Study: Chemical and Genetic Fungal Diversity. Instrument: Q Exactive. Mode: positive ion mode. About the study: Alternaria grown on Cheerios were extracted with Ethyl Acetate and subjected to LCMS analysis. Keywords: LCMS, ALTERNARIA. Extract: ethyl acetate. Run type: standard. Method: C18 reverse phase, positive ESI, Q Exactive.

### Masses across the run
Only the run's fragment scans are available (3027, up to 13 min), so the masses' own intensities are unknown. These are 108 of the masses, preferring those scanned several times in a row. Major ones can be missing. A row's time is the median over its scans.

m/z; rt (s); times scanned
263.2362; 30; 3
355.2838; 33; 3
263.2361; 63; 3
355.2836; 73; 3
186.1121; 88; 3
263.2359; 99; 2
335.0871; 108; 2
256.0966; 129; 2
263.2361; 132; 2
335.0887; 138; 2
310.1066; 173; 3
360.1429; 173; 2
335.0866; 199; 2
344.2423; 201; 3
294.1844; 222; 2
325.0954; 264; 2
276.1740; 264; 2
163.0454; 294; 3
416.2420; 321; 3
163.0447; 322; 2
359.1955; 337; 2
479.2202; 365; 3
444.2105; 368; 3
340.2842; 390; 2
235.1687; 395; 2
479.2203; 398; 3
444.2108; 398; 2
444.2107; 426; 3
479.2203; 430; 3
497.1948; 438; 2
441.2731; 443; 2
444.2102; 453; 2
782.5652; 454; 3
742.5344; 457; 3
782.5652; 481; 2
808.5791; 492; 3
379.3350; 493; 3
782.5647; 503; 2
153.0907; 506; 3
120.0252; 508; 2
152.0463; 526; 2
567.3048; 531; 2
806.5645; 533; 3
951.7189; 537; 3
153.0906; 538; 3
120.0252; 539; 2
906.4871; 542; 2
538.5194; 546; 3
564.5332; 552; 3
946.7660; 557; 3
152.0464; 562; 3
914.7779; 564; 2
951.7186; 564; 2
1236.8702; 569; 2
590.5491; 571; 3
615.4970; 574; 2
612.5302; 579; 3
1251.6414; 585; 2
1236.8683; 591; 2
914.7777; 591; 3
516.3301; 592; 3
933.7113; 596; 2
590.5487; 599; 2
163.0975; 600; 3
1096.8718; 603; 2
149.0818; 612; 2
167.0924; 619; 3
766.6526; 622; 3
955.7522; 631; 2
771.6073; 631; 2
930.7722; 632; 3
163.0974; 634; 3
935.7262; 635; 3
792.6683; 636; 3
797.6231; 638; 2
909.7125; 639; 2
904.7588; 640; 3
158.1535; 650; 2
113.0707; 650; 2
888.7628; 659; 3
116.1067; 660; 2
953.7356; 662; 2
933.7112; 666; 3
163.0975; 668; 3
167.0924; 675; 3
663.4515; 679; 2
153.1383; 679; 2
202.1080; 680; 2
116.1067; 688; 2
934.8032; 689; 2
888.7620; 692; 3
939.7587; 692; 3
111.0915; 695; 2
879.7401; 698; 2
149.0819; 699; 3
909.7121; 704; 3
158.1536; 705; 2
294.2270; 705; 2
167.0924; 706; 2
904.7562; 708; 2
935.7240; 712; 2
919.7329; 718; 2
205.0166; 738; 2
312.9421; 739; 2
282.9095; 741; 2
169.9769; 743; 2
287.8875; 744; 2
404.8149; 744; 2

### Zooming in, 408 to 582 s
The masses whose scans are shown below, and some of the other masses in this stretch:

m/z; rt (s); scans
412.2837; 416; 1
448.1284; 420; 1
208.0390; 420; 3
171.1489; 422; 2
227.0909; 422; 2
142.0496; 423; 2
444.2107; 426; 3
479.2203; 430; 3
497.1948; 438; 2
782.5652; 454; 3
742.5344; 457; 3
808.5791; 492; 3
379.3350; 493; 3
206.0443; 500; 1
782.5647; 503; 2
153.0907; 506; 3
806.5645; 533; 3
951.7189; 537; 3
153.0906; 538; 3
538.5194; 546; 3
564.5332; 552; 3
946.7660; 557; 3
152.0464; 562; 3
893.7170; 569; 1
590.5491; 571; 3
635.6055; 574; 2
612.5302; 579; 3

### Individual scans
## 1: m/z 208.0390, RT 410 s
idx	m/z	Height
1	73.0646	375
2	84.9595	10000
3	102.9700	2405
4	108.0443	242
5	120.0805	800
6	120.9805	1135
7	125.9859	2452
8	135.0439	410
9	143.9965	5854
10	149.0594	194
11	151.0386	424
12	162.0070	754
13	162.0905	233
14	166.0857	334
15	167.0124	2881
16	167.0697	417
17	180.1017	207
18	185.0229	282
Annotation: Likely calcium adduct ion: CaC7H10N3O2+. A better scan would help confirm this.

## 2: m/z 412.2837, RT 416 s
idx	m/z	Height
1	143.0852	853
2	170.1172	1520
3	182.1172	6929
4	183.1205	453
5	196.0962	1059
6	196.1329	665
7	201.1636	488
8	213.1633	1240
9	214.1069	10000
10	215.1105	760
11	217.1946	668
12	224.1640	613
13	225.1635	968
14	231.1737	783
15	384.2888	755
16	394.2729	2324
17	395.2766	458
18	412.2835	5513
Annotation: Composition C26H38NO3+; not identified further. Likely class: Prenol lipids.
Peak formulas, by exact mass: 143.0852 C11H11+; 170.1172 C9H16NO2+; 182.1172 C10H16NO2+; 196.0962 C10H14NO3+; 196.1329 C11H18NO2+; 201.1636 C15H21+; 213.1633 C16H21+; 217.1946 C16H25+; 224.1640 C13H22NO2+; 225.1635 C17H21+; 231.1737 C16H23O+; 384.2888 C25H38NO2+ (CO lost); 394.2729 C26H36NO2+ (H2O lost); 412.2835 C26H38NO3+ precursor

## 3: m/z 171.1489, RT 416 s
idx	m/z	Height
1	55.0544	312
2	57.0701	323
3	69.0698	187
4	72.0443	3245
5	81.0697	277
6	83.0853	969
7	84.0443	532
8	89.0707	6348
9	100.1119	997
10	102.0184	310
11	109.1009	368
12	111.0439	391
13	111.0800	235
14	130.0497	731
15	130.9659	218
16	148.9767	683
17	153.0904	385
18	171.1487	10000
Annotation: Tentatively 3-Cyclohexyl-1,1-dimethylurea, CN(C)C(=O)NC1CCCCC1 (C9H18N2O, [M+H]+).
Possible structures for C9H18N2O [M+H]+ (probability): 3-Cyclohexyl-1,1-dimethylurea, CN(C)C(=O)NC1CCCCC1 (62%); something else (38%)
Peak formulas, by exact mass: 55.0544 C4H7+; 57.0701 C4H9+; 72.0443 C3H6NO+ (C6H13N lost); 81.0697 C6H9+ (C3H10N2O lost); 83.0853 C6H11+ (C3H8N2O lost); 84.0443 C4H6NO+ (C5H13N lost); 89.0707 C3H9N2O+ (C6H10 lost); 100.1119 C6H14N+ (C3H5NO lost); 109.1009 C8H13+ (CH6N2O lost); 171.1487 C9H19N2O+ precursor

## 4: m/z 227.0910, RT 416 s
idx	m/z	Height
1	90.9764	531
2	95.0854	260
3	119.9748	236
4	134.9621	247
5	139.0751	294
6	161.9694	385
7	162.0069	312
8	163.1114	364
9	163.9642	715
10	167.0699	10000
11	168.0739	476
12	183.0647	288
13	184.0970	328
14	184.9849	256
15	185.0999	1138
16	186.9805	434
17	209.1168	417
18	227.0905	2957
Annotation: Ion C11H15O5+, likely [M+H]+ of C11H14O5; structure open.
Peak formulas, by exact mass: 167.0699 C9H11O3+ (C2H4O2 lost); 227.0905 C11H15O5+ precursor

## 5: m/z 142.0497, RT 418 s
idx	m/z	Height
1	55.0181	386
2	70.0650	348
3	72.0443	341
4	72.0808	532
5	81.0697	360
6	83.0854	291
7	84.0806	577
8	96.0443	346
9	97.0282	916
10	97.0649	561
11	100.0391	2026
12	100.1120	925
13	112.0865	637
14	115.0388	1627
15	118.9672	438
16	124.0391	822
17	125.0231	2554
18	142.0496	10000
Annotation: Composition C6H8NO3+; not identified further. A better scan would help confirm this.
Peak formulas, by exact mass: 55.0181 C3H3O+ (C3H5NO2 lost); 70.0650 C4H8N+ (C2O3 lost); 72.0443 C3H6NO+ (C3H2O2 lost); 96.0443 C5H6NO+ (CH2O2 lost); 97.0282 C5H5O2+ (CH3NO lost); 100.0391 C4H6NO2+ (C2H2O lost); 115.0388 C5H7O3+ (HCN lost); 124.0391 C6H6NO2+ (H2O lost); 125.0231 C6H5O3+ (NH3 lost); 142.0496 C6H8NO3+ precursor

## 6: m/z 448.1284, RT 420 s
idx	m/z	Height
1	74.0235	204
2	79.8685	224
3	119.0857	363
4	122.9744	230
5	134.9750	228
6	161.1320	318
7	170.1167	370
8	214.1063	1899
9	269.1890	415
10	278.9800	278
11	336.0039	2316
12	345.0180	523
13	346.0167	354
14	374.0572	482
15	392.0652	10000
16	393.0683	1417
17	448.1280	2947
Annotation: Best ion formula, uncertain: C14H26NO15+. May be an in-source fragment.
Peak formulas, by exact mass: 214.1063 C10H16NO4+; 374.0572 C10H16NO14+ (C4H10O lost); 392.0652 C10H18NO15+ (C4H8 lost); 448.1280 C14H26NO15+ precursor

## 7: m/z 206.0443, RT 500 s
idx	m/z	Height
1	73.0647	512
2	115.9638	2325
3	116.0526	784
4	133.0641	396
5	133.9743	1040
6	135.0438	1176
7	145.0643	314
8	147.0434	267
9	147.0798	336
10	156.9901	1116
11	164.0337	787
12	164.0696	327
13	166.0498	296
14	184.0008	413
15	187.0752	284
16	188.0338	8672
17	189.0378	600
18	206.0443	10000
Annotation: Best ion formula, uncertain: C10H8NO4+. A better scan would help confirm this.
Peak formulas, by exact mass: 135.0438 C8H7O2+ (C2HNO2 lost); 164.0337 C8H6NO3+ (C2H2O lost); 188.0338 C10H6NO3+ (H2O lost); 206.0443 C10H8NO4+ precursor

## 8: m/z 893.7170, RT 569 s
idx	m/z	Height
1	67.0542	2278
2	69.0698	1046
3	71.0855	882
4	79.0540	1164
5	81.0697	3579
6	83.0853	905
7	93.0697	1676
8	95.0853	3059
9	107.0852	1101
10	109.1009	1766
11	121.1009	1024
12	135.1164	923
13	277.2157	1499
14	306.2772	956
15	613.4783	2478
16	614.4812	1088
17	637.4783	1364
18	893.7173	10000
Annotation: Best ion formula, uncertain: C55H98NaO7+.
Peak formulas, by exact mass: 67.0542 C5H7+; 69.0698 C5H9+; 71.0855 C5H11+; 79.0540 C6H7+; 81.0697 C6H9+; 83.0853 C6H11+; 93.0697 C7H9+; 95.0853 C7H11+; 107.0852 C8H11+; 109.1009 C8H13+; 121.1009 C9H13+; 135.1164 C10H15+; 277.2157 C18H29O2+; 613.4783 C37H66NaO5+; 637.4783 C39H66NaO5+; 893.7173 C55H98NaO7+ precursor

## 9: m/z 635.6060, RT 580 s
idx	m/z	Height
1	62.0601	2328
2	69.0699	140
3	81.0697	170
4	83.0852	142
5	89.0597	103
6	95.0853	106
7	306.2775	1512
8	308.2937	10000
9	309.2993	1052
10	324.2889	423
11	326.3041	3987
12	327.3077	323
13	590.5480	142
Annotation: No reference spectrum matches. Tentative formulas, best first: C40H79N2O3+, score 0.73. If right, neutral C40H78N2O3, [M+H]+. Assuming C40H79N2O3+: peaks explained: 326.3041 C20H40NO2+, 324.2889 C20H38NO2+, 308.2937 C20H38NO+, 306.2775 C20H36NO+, 62.0601 C2H8NO+.

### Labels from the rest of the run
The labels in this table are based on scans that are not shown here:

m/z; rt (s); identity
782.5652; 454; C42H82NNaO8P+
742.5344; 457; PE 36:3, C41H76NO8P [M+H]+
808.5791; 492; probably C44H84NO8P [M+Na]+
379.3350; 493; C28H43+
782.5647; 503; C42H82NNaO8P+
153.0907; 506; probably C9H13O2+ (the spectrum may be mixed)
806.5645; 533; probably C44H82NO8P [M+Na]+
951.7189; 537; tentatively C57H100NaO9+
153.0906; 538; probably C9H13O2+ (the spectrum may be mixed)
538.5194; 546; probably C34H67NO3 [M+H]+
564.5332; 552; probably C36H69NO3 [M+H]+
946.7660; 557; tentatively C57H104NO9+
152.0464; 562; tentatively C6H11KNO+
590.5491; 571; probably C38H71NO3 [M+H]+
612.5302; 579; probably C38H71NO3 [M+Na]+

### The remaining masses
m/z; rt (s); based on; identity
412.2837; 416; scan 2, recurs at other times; C26H38NO3+ (perhaps background, or a peak's tail)
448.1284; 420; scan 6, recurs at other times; tentatively C14H26NO15+ (perhaps background, or a peak's tail)
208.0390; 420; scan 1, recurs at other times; probably a calcium adduct ion (perhaps background, or a peak's tail)
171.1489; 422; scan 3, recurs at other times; tentatively 3-Cyclohexyl-1,1-dimethylurea, C9H18N2O [M+H]+ (perhaps background, or a peak's tail)
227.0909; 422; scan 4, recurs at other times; probably C11H14O5 [M+H]+ (perhaps background, or a peak's tail)
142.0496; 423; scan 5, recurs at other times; probably C6H8NO3+ (perhaps background, or a peak's tail)
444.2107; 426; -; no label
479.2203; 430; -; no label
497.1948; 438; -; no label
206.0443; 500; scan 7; tentatively C10H8NO4+
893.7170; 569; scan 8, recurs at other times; tentatively C55H98NaO7+ (perhaps background, or a peak's tail)
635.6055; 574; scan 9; no label